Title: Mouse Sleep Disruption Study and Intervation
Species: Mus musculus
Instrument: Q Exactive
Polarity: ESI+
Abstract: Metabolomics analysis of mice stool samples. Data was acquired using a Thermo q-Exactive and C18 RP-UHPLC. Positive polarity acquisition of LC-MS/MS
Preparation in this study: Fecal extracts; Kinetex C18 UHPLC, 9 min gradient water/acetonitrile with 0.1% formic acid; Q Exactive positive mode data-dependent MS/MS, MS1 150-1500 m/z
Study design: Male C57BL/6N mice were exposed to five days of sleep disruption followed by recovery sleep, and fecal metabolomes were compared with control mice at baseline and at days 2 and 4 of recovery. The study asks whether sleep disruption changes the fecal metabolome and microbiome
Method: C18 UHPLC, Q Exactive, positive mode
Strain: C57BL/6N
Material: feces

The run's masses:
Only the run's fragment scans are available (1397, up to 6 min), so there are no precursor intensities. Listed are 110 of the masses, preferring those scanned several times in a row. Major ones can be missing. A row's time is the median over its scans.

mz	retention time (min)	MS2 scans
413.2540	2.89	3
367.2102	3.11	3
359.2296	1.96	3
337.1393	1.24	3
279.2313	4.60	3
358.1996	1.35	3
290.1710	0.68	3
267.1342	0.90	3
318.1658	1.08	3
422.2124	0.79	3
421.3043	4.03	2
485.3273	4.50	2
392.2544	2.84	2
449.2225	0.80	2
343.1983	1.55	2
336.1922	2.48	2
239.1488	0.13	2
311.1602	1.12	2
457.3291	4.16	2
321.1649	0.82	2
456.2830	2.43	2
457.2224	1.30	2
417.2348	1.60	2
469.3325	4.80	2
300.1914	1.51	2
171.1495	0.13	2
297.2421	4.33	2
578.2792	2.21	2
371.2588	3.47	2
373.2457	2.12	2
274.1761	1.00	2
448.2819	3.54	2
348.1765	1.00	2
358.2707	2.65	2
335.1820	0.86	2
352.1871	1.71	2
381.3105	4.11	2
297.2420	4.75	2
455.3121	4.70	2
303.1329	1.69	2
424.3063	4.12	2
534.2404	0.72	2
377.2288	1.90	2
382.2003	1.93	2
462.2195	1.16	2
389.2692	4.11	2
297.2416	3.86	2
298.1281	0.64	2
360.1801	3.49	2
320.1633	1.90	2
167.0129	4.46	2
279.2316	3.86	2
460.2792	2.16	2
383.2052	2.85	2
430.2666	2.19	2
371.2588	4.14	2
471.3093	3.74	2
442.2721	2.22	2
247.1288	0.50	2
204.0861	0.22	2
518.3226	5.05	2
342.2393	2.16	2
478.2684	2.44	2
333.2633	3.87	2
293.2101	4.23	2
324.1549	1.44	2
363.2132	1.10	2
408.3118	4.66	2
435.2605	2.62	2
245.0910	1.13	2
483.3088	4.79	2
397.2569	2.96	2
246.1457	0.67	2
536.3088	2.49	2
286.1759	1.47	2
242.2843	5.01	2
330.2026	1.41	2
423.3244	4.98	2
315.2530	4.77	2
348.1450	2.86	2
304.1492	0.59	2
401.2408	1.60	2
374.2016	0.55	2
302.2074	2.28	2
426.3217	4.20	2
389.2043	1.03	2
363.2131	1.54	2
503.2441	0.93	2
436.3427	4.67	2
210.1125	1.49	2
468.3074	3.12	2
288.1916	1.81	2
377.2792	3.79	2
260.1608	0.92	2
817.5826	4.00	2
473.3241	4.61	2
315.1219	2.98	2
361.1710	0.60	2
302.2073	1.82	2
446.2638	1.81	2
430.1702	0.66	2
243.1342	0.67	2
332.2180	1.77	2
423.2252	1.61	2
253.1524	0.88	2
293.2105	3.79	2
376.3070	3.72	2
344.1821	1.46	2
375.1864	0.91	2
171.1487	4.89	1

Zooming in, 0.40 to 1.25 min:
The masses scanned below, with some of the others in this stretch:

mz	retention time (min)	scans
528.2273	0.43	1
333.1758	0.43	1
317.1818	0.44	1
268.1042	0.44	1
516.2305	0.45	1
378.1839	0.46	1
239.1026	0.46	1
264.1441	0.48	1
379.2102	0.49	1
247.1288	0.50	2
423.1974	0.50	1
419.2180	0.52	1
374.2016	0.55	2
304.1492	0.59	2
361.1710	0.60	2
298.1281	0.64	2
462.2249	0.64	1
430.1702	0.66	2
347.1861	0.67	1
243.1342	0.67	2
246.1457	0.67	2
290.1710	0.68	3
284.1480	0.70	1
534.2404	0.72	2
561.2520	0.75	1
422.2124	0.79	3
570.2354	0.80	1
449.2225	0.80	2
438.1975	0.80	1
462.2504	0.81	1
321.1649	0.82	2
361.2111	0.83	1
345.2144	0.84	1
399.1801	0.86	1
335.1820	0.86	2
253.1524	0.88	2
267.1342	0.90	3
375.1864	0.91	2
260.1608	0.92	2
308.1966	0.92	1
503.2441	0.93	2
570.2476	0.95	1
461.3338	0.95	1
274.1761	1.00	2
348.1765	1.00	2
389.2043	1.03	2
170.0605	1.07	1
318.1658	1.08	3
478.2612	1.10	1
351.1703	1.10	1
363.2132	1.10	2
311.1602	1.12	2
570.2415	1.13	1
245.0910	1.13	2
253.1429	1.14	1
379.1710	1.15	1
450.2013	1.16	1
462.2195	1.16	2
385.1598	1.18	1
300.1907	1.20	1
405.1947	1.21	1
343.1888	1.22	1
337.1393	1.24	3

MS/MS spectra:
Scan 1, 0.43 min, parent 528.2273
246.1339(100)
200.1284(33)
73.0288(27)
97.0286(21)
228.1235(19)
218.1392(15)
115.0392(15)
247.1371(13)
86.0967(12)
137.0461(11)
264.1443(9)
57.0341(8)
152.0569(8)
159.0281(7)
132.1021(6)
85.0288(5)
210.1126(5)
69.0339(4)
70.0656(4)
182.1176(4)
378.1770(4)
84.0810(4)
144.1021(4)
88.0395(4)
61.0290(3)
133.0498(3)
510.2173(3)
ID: Composition C21H38NO14+; not identified further. (p = 0.90).
Assigned peaks:
378.1770: C16H28NO9+
264.1443: C11H22NO6+
246.1339: C11H20NO5+
228.1235: C11H18NO4+
218.1392: C10H20NO4+
210.1126: C11H16NO3+
200.1284: C10H18NO3+
182.1176: C10H16NO2+
159.0281: C6H7O5+
132.1021: C6H14NO2+
115.0392: C5H7O3+
97.0286: C5H5O2+
86.0967: C5H12N+
85.0288: C4H5O2+
73.0288: C3H5O2+
70.0656: C4H8N+
69.0339: C4H5O+
57.0341: C3H5O+

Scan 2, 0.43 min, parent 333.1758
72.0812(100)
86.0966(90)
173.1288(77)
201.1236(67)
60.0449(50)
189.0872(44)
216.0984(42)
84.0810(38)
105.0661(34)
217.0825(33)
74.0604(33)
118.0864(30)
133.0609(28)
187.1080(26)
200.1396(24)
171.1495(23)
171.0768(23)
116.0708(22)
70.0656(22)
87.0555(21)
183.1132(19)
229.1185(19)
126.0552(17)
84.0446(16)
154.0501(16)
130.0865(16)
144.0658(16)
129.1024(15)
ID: Ion C13H25N4O6+, likely [M+H]+ of C13H24N4O6; structure open. (p = 0.99).
Assigned peaks:
229.1185: C10H17N2O4+
217.0825: C8H13N2O5+
216.0984: C8H14N3O4+
201.1236: C9H17N2O3+
200.1396: C9H18N3O2+
189.0872: C7H13N2O4+
187.1080: C8H15N2O3+
183.1132: C9H15N2O2+
173.1288: C8H17N2O2+
171.1495: C9H19N2O+
171.0768: C7H11N2O3+
154.0501: C7H8NO3+
144.0658: C6H10NO3+
133.0609: C4H9N2O3+
130.0865: C6H12NO2+
129.1024: C6H13N2O+
126.0552: C6H8NO2+
118.0864: C5H12NO2+
116.0708: C5H10NO2+
105.0661: C3H9N2O2+
87.0555: C3H7N2O+
86.0966: C5H12N+
84.0810: C5H10N+
84.0446: C4H6NO+
74.0604: C3H8NO+
72.0812: C4H10N+
70.0656: C4H8N+
60.0449: C2H6NO+

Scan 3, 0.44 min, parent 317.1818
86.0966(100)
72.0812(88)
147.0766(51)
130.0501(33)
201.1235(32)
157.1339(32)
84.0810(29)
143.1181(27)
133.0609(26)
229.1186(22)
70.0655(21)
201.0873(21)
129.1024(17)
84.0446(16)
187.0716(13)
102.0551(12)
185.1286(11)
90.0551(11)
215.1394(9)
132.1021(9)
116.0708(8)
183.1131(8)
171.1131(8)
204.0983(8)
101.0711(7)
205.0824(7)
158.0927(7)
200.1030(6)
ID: Ion C13H25N4O5+, likely [M+H]+ of C13H24N4O5; structure open. (p = 0.99).
Assigned peaks:
229.1186: C10H17N2O4+ (C3H8N2O lost)
215.1394: C10H19N2O3+
205.0824: C7H13N2O5+
204.0983: C7H14N3O4+
201.1235: C9H17N2O3+
201.0873: C8H13N2O4+
200.1030: C8H14N3O3+
187.0716: C7H11N2O4+
185.1286: C9H17N2O2+
183.1131: C9H15N2O2+
171.1131: C8H15N2O2+
158.0927: C6H12N3O2+
157.1339: C8H17N2O+
147.0766: C5H11N2O3+
143.1181: C7H15N2O+
133.0609: C4H9N2O3+
132.1021: C6H14NO2+
130.0501: C5H8NO3+
129.1024: C6H13N2O+
116.0708: C5H10NO2+
102.0551: C4H8NO2+
101.0711: C4H9N2O+
90.0551: C3H8NO2+
86.0966: C5H12N+
84.0810: C5H10N+
84.0446: C4H6NO+
72.0812: C4H10N+
70.0655: C4H8N+

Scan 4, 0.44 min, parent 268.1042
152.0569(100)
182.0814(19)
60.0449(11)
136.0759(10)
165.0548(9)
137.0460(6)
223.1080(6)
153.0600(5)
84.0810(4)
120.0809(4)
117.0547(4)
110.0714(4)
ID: Ion C10H14N5O4+, likely [M+H]+ of C10H13N5O4; structure open. (p = 1.00). Class: Purine nucleosides.
Assigned peaks:
152.0569: C5H6N5O+
137.0460: C5H5N4O+
136.0759: C8H10NO+
117.0547: C5H9O3+
84.0810: C5H10N+
60.0449: C2H6NO+
Possible structures for C10H13N5O4 [M+H]+ (probability):
21% 2'-Deoxyguanosine, N=c1nc(O)c2ncn(C3CC(O)C(CO)O3)c2[nH]1
6% Nc1nc2nn(C3CC(O)C(CO)O3)cc2c(=O)[nH]1
5% O=c1[nH]c(NC2CC(O)C(CO)O2)nc2nc[nH]c12
68% other

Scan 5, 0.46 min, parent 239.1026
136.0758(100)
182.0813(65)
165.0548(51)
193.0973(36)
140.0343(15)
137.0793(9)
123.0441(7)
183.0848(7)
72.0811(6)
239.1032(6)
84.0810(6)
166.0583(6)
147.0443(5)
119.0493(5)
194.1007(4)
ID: [M+H]+ of Gly-Tyr (C11H14N2O4); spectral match. NCC(=O)NC(Cc1ccc(O)cc1)C(=O)O.
Assigned peaks:
239.1032: C11H15N2O4+ precursor
193.0973: C10H13N2O2+ (CH2O2 lost)
182.0813: C9H12NO3+ (*NC(Cc1ccc(O)cc1)C(=O)O)
165.0548: C9H9O3+ (*C(Cc1ccc(O)cc1)C(=O)O)
147.0443: C9H7O2+ (C2H8N2O2 lost)
140.0343: C6H6NO3+ (C5H9NO lost)
136.0758: C8H10NO+ tyrosine immonium
123.0441: C7H7O2+
119.0493: C8H7O+
84.0810: C5H10N+
72.0811: C4H10N+

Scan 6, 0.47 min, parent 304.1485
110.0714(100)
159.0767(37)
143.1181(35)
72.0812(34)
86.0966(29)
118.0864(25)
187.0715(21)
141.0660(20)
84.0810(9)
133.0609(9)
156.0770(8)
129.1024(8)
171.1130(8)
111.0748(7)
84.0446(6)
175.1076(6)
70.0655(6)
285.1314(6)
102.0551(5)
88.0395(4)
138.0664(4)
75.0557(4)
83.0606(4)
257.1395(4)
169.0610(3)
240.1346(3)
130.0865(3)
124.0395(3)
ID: Ion C12H22N3O6+, likely [M+H]+ of C12H21N3O6; structure open. (p = 1.00).
Assigned peaks:
187.0715: C7H11N2O4+
175.1076: C7H15N2O3+
171.1130: C8H15N2O2+
159.0767: C6H11N2O3+
156.0770: C6H10N3O2+
143.1181: C7H15N2O+
141.0660: C6H9N2O2+
138.0664: C6H8N3O+
133.0609: C4H9N2O3+
129.1024: C6H13N2O+
118.0864: C5H12NO2+
110.0714: C5H8N3+
102.0551: C4H8NO2+
88.0395: C3H6NO2+
86.0966: C5H12N+
84.0810: C5H10N+
84.0446: C4H6NO+
72.0812: C4H10N+
70.0655: C4H8N+

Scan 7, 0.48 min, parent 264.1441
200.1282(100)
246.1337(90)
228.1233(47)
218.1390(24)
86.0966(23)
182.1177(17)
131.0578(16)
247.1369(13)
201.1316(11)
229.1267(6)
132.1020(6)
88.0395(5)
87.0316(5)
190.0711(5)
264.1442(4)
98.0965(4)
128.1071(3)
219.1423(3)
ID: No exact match. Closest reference: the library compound, CC(C)CC(NC(C=O)C(O)C(O)C(O)CO)C(=O)O ([M+H]+ 294.1547), shifted by -30.0106 (-CH2O). Ion C11H22NO6+, neutral C11H21NO6. The scaffold is a hypothesis.
Assigned peaks:
264.1442: C11H22NO6+ precursor
246.1337: C11H20NO5+ (H2O lost)
228.1233: C11H18NO4+ (2 H2O lost)
218.1390: C10H20NO4+ (CH2O2 lost)
200.1282: C10H18NO3+ (CH2O2 + H2O lost)
190.0711: C7H12NO5+ (C4H10O lost)
182.1177: C10H16NO2+
132.1020: C6H14NO2+
128.1071: C7H14NO+
98.0965: C6H12N+
88.0395: C3H6NO2+
86.0966: C5H12N+

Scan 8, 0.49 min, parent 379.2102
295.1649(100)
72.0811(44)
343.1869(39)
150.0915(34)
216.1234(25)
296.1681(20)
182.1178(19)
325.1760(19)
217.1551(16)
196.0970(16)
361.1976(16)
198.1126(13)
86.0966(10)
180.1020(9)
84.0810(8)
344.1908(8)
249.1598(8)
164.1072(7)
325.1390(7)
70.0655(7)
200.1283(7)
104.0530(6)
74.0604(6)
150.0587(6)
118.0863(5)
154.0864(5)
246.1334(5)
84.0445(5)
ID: Ion C16H31N2O8+, likely [M+H]+ of C16H30N2O8; structure open. (p = 0.99). Class: Carboxylic acids and derivatives.
Assigned peaks:
361.1976: C16H29N2O7+ (H2O lost)
343.1869: C16H27N2O6+ (2 H2O lost)
325.1760: C16H25N2O5+ (3 H2O lost)
295.1649: C15H23N2O4+
249.1598: C14H21N2O2+
246.1334: C11H20NO5+
217.1551: C10H21N2O3+
216.1234: C10H18NO4+
200.1283: C10H18NO3+
198.1126: C10H16NO3+
196.0970: C10H14NO3+
182.1178: C10H16NO2+
180.1020: C10H14NO2+
164.1072: C10H14NO+
154.0864: C8H12NO2+
150.0915: C9H12NO+
118.0863: C5H12NO2+
86.0966: C5H12N+
84.0810: C5H10N+
84.0445: C4H6NO+
74.0604: C3H8NO+
72.0811: C4H10N+
70.0655: C4H8N+
Possible structures for C16H30N2O8 [M+H]+ (probability):
12% CC(C)C(NC(=O)C(NCC(=O)C(O)C(O)C(O)CO)C(C)C)C(=O)O (in silico)
4% CC(C)C(NC(=O)C(NCC1(O)OC(CO)C(O)C1O)C(C)C)C(=O)O (in silico)
84% other

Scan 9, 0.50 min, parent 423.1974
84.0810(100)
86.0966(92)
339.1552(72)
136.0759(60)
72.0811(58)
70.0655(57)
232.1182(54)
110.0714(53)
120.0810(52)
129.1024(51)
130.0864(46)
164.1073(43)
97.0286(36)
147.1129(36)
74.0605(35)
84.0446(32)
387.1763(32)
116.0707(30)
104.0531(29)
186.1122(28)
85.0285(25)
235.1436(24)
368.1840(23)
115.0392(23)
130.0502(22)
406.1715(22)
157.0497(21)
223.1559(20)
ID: Composition C17H31N2O10+; not identified further. (p = 0.94). Class: Carboxylic acids and derivatives.
Assigned peaks:
406.1715: C17H28NO10+ (NH3 lost)
387.1763: C17H27N2O8+ (2 H2O lost)
339.1552: C16H23N2O6+
232.1182: C10H18NO5+
223.1559: C13H21NO2+•
186.1122: C9H16NO3+
164.1073: C10H14NO+
157.0497: C7H9O4+
147.1129: C6H15N2O2+
136.0759: C8H10NO+
130.0864: C6H12NO2+
130.0502: C5H8NO3+
129.1024: C6H13N2O+
116.0707: C5H10NO2+
115.0392: C5H7O3+
97.0286: C5H5O2+
86.0966: C5H12N+
85.0285: C4H5O2+
84.0810: C5H10N+
84.0446: C4H6NO+
74.0605: C3H8NO+
72.0811: C4H10N+
70.0655: C4H8N+

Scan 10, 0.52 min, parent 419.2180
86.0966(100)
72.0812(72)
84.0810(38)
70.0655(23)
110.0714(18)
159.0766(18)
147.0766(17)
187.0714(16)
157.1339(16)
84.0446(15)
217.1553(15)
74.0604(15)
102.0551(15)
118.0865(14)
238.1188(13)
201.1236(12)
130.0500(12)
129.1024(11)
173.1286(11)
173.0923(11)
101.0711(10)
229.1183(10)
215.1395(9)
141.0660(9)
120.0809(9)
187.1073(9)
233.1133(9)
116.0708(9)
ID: Fragments with one fitting formula: 173.0923 C7H13N2O3+, 159.0766 C6H11N2O3+, 157.1339 C8H17N2O+, 147.0766 C5H11N2O3+, 141.0660 C6H9N2O2+, 130.0500 C5H8NO3+, 129.1024 C6H13N2O+, 118.0865 C5H12NO2+, 116.0708 C5H10NO2+, 110.0714 C5H8N3+, 102.0551 C4H8NO2+, 101.0711 C4H9N2O+, 86.0966 C5H12N+, 84.0810 C5H10N+, 84.0446 C4H6NO+, 74.0604 C3H8NO+, 72.0812 C4H10N+, 70.0655 C4H8N+. Commonly read as 110.0714 (histidine immonium), 86.0966 (leucine or isoleucine immonium), 84.0810 (lysine or pipecolate immonium), though other structures fit. Tentative formulas, best first: C22H31N2O6+ 0.45. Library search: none.

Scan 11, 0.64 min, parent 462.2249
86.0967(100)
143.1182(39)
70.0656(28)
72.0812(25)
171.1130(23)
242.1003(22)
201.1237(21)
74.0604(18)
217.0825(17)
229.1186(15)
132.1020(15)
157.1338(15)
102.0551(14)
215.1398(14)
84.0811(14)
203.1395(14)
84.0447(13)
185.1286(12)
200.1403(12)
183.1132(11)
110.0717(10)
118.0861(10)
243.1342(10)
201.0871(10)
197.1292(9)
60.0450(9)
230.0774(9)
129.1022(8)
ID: Fragments with one fitting formula: 157.1338 C8H17N2O+, 143.1182 C7H15N2O+, 118.0861 C5H12NO2+, 102.0551 C4H8NO2+, 86.0967 C5H12N+, 84.0811 C5H10N+, 84.0447 C4H6NO+, 74.0604 C3H8NO+, 72.0812 C4H10N+, 70.0656 C4H8N+, 60.0450 C2H6NO+. Commonly read as 86.0967 (leucine or isoleucine immonium), 70.0656 (proline immonium), though other structures fit. Formula: undetermined. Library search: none.

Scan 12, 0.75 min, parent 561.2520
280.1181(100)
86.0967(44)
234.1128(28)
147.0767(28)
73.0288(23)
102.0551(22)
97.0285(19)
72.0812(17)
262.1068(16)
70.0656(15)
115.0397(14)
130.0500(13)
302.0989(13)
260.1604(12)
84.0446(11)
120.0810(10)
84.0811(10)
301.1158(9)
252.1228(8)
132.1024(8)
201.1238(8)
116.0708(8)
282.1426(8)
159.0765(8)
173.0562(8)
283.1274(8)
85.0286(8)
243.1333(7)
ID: [M+H]+ of C22H36N6O11; a weak lead is CC(C)CC(NC(=O)C(CCC(=O)O)NC(=O)CNC(=O)C(N)CCC(=O)O)C(=O)NC(CC(=O)O)C(N)=O or something close to it. (p = 0.50).
Assigned peaks:
302.0989: C11H16N3O7+
280.1181: C14H18NO5+
262.1068: C14H16NO4+
260.1604: C11H22N3O4+
252.1228: C13H18NO4+
243.1333: C11H19N2O4+
234.1128: C13H16NO3+
201.1238: C9H17N2O3+
173.0562: C6H9N2O4+
159.0765: C6H11N2O3+
147.0767: C5H11N2O3+
132.1024: C6H14NO2+
130.0500: C5H8NO3+
116.0708: C5H10NO2+
115.0397: C5H7O3+
102.0551: C4H8NO2+
97.0285: C5H5O2+
86.0967: C5H12N+
85.0286: C4H5O2+
84.0811: C5H10N+
84.0446: C4H6NO+
73.0288: C3H5O2+
72.0812: C4H10N+
70.0656: C4H8N+

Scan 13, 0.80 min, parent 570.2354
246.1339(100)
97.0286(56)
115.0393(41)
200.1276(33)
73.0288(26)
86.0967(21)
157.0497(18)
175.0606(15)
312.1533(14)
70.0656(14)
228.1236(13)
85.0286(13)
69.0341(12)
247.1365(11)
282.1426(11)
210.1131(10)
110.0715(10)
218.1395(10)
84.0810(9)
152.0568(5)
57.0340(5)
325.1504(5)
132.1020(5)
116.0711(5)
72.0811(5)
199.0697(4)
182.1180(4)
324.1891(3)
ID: Ion C23H40NO15+, likely [M+H]+ of C23H39NO15; structure open. (p = 0.82).
Assigned peaks:
325.1504: C13H25O9+
246.1339: C11H20NO5+
228.1236: C11H18NO4+
218.1395: C10H20NO4+
210.1131: C11H16NO3+
200.1276: C10H18NO3+
182.1180: C10H16NO2+
175.0606: C7H11O5+
157.0497: C7H9O4+
132.1020: C6H14NO2+
116.0711: C5H10NO2+
115.0393: C5H7O3+
97.0286: C5H5O2+
86.0967: C5H12N+
85.0286: C4H5O2+
84.0810: C5H10N+
73.0288: C3H5O2+
72.0811: C4H10N+
70.0656: C4H8N+
69.0341: C4H5O+
57.0340: C3H5O+

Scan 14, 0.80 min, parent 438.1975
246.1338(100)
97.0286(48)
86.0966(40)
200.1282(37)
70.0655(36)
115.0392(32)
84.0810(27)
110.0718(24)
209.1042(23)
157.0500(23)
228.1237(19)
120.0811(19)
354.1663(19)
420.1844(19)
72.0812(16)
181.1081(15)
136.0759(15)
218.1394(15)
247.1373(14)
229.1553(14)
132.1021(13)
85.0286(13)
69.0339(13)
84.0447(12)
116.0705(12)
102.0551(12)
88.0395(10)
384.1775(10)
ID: Fragments with one fitting formula: 136.0759 C8H10NO+, 132.1021 C6H14NO2+, 116.0705 C5H10NO2+, 115.0392 C5H7O3+, 102.0551 C4H8NO2+, 97.0286 C5H5O2+, 88.0395 C3H6NO2+, 86.0966 C5H12N+, 85.0286 C4H5O2+, 84.0810 C5H10N+, 84.0447 C4H6NO+, 72.0812 C4H10N+, 70.0655 C4H8N+, 69.0339 C4H5O+. Commonly read as 136.0759 (tyrosine immonium), 86.0966 (leucine or isoleucine immonium), 84.0810 (lysine or pipecolate immonium), though other structures fit. Formula: undetermined. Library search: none.

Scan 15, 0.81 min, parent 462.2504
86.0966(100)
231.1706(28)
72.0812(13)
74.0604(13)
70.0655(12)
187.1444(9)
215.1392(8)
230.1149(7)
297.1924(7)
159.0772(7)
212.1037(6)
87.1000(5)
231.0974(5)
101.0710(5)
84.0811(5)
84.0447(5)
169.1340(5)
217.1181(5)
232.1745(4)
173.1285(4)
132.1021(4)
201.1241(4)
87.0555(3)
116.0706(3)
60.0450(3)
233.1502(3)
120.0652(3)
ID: Fragments with one fitting formula: 101.0710 C4H9N2O+, 86.0966 C5H12N+, 74.0604 C3H8NO+, 72.0812 C4H10N+, 70.0655 C4H8N+. Commonly read as 86.0966 (leucine or isoleucine immonium), though other structures fit. Formula: undetermined. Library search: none.

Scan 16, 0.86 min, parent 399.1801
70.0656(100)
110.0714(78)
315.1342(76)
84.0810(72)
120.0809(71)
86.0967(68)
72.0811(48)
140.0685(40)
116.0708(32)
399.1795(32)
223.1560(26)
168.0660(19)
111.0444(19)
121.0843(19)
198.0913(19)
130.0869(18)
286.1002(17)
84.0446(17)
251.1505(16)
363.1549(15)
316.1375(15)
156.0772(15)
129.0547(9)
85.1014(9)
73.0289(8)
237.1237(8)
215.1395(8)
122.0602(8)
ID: Fragments with one fitting formula: 168.0660 C8H10NO3+, 130.0869 C6H12NO2+, 129.0547 C6H9O3+, 122.0602 C7H8NO+, 116.0708 C5H10NO2+, 111.0444 C6H7O2+, 110.0714 C5H8N3+, 86.0967 C5H12N+, 85.1014 C6H13+, 84.0810 C5H10N+, 84.0446 C4H6NO+, 73.0289 C3H5O2+, 72.0811 C4H10N+, 70.0656 C4H8N+. Commonly read as 110.0714 (histidine immonium), 86.0967 (leucine or isoleucine immonium), 84.0810 (lysine or pipecolate immonium), though other structures fit. Formula: undetermined. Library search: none.

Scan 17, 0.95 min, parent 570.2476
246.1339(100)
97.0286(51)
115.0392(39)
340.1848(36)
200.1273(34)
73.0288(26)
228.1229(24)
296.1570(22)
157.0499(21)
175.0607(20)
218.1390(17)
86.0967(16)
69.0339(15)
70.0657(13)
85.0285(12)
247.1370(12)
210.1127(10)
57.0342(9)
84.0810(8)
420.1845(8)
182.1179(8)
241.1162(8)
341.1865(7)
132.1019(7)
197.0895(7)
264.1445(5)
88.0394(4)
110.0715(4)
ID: Fragments with one fitting formula: 115.0392 C5H7O3+, 97.0286 C5H5O2+, 86.0967 C5H12N+, 85.0285 C4H5O2+, 84.0810 C5H10N+, 73.0288 C3H5O2+, 70.0657 C4H8N+, 69.0339 C4H5O+, 57.0342 C3H5O+. Commonly read as 86.0967 (leucine or isoleucine immonium), though other structures fit. Formula: undetermined. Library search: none.

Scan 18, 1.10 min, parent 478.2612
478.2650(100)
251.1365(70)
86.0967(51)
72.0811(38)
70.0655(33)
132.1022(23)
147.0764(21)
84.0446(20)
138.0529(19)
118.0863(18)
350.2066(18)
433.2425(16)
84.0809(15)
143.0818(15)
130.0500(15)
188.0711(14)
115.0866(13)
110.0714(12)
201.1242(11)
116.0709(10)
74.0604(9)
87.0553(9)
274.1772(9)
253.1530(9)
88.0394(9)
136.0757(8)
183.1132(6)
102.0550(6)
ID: Ion C21H37N5NaO6+, likely [M+Na]+ of C21H37N5O6; structure open. This ion alone may not settle the call. (p = 0.78).
Assigned peaks:
478.2650: C21H37N5NaO6+ precursor
433.2425: C20H34N4NaO5+ (CH3NO lost)
253.1530: C11H22N2NaO3+
188.0711: C11H10NO2+
183.1132: C9H15N2O2+
147.0764: C5H11N2O3+
143.0818: C6H11N2O2+
138.0529: C5H9NNaO2+
136.0757: C8H10NO+
132.1022: C6H14NO2+
130.0500: C5H8NO3+
118.0863: C5H12NO2+
116.0709: C5H10NO2+
115.0866: C5H11N2O+
110.0714: C5H8N3+
102.0550: C4H8NO2+
88.0394: C3H6NO2+
87.0553: C3H7N2O+
86.0967: C5H12N+
84.0809: C5H10N+
84.0446: C4H6NO+
74.0604: C3H8NO+
72.0811: C4H10N+
70.0655: C4H8N+

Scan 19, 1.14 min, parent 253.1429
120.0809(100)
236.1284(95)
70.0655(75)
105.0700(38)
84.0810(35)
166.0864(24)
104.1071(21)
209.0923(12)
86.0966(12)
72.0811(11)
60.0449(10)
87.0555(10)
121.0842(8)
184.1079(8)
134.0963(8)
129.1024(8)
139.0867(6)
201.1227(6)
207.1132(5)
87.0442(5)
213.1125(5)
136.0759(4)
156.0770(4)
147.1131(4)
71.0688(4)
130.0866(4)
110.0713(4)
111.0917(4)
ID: Fragments with one fitting formula: 134.0963 C9H12N+, 105.0700 C8H9+, 104.1071 C5H14NO+, 87.0555 C3H7N2O+, 86.0966 C5H12N+, 84.0810 C5H10N+, 72.0811 C4H10N+, 70.0655 C4H8N+, 60.0449 C2H6NO+. Commonly read as 104.1071 (choline), 84.0810 (lysine or pipecolate immonium), 70.0655 (proline immonium), though other structures fit. Formula: undetermined. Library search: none.

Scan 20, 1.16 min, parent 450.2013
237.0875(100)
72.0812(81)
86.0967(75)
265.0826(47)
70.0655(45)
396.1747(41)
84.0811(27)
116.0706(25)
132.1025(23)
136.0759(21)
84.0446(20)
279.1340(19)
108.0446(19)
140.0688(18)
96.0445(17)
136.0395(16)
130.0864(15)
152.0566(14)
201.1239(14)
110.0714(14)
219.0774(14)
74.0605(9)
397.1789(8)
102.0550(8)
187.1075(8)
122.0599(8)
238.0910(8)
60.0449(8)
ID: Fragments with one fitting formula: 136.0759 C8H10NO+, 132.1025 C6H14NO2+, 130.0864 C6H12NO2+, 116.0706 C5H10NO2+, 110.0714 C5H8N3+, 108.0446 C6H6NO+, 102.0550 C4H8NO2+, 86.0967 C5H12N+, 84.0811 C5H10N+, 84.0446 C4H6NO+, 74.0605 C3H8NO+, 72.0812 C4H10N+, 70.0655 C4H8N+, 60.0449 C2H6NO+. Commonly read as 136.0759 (tyrosine immonium), 86.0967 (leucine or isoleucine immonium), 84.0811 (lysine or pipecolate immonium), though other structures fit. Formula: undetermined. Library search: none.

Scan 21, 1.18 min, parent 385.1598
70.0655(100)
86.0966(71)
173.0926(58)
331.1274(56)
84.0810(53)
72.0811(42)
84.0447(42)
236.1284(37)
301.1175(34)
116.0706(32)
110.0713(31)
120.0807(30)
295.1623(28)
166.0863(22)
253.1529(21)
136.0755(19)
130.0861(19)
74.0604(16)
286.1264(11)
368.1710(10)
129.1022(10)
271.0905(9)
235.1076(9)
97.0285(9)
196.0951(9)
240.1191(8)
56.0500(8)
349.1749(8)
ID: Best ion formula, uncertain: C17H25N2O8+. This ion alone may not settle the call. (p = 0.64).
Assigned peaks:
331.1274: C14H21NO8+•
301.1175: C16H17N2O4+
236.1284: C13H18NO3+
235.1076: C12H15N2O3+
173.0926: C7H13N2O3+
166.0863: C9H12NO2+
136.0755: C8H10NO+
130.0861: C6H12NO2+
129.1022: C6H13N2O+
116.0706: C5H10NO2+
97.0285: C5H5O2+
86.0966: C5H12N+
84.0810: C5H10N+
84.0447: C4H6NO+
74.0604: C3H8NO+
72.0811: C4H10N+
70.0655: C4H8N+
56.0500: C3H6N+

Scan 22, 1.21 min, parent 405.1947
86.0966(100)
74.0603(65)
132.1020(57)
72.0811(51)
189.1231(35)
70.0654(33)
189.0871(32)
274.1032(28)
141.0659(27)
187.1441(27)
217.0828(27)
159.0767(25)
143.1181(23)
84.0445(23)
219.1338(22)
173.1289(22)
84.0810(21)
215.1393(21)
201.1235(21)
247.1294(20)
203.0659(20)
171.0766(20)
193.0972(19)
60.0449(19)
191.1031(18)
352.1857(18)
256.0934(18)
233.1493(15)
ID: Fragments with one fitting formula: 173.1289 C8H17N2O2+, 171.0766 C7H11N2O3+, 159.0767 C6H11N2O3+, 143.1181 C7H15N2O+, 141.0659 C6H9N2O2+, 86.0966 C5H12N+, 84.0810 C5H10N+, 84.0445 C4H6NO+, 74.0603 C3H8NO+, 72.0811 C4H10N+, 70.0654 C4H8N+, 60.0449 C2H6NO+. Commonly read as 86.0966 (leucine or isoleucine immonium), 84.0810 (lysine or pipecolate immonium), 84.0445 (glutamate or glutamine fragment), though other structures fit. Formula: undetermined. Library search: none.

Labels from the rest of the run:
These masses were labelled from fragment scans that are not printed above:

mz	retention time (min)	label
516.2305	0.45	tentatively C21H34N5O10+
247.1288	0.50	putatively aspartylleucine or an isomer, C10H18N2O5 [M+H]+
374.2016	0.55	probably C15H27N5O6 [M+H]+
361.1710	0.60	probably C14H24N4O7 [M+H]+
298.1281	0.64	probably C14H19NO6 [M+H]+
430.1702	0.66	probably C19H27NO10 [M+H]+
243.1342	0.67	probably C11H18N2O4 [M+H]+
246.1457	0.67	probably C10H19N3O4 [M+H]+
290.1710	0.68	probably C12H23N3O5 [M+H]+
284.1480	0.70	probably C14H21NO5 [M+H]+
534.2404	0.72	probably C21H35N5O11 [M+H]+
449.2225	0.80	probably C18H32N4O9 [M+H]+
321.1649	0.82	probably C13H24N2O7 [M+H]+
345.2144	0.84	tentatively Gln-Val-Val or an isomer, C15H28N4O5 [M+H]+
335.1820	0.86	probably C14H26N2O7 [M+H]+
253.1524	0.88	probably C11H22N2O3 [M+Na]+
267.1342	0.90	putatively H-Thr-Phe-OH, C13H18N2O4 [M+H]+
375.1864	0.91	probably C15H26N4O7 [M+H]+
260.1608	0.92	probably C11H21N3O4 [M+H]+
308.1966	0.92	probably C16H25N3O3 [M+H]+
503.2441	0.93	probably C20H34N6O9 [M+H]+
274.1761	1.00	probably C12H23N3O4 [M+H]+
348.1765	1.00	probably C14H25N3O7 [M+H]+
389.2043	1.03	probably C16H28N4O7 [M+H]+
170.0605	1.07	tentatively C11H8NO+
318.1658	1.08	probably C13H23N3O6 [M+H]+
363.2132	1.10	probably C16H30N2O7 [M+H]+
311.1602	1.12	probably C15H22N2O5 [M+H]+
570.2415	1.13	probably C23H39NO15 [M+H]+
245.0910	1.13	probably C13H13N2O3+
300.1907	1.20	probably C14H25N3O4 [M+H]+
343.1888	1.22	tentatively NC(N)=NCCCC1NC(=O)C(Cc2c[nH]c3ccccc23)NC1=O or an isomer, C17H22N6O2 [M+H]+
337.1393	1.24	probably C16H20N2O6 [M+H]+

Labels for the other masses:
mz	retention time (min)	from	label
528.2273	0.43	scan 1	C21H38NO14+
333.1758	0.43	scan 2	probably C13H24N4O6 [M+H]+
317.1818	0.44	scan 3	probably C13H24N4O5 [M+H]+
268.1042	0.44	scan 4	probably C10H13N5O4 [M+H]+
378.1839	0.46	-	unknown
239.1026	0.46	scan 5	putatively Gly-Tyr, C11H14N2O4 [M+H]+
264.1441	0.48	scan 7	probably C11H21NO6 [M+H]+
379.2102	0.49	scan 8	probably C16H30N2O8 [M+H]+
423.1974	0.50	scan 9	C17H31N2O10+
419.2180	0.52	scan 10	unknown
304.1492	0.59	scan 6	probably C12H21N3O6 [M+H]+
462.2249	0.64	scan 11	unknown
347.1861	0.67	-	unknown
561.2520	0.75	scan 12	tentatively CC(C)CC(NC(=O)C(CCC(=O)O)NC(=O)CNC(=O)C(N)CCC(=O)O)C(=O)NC(CC(=O)O)C(N)=O or an isomer, C22H36N6O11 [M+H]+
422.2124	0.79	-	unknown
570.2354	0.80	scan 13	probably C23H39NO15 [M+H]+
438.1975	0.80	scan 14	unknown
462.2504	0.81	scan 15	unknown
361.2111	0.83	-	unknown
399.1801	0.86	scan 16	unknown
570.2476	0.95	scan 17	unknown
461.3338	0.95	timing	probably [2M+H]+ of the molecule that gives 253.1524 (C11H22N2O3)
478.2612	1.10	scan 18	probably C21H37N5O6 [M+Na]+
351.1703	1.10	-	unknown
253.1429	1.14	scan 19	unknown
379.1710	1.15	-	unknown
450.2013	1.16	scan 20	unknown
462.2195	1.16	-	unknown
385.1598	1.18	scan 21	tentatively C17H25N2O8+
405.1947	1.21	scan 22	unknown

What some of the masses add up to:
- At 0.88 min, 2 masses probably come from one molecule, C11H22N2O3: 253.1524 [M+Na]+ and 461.3338 [2M+H]+.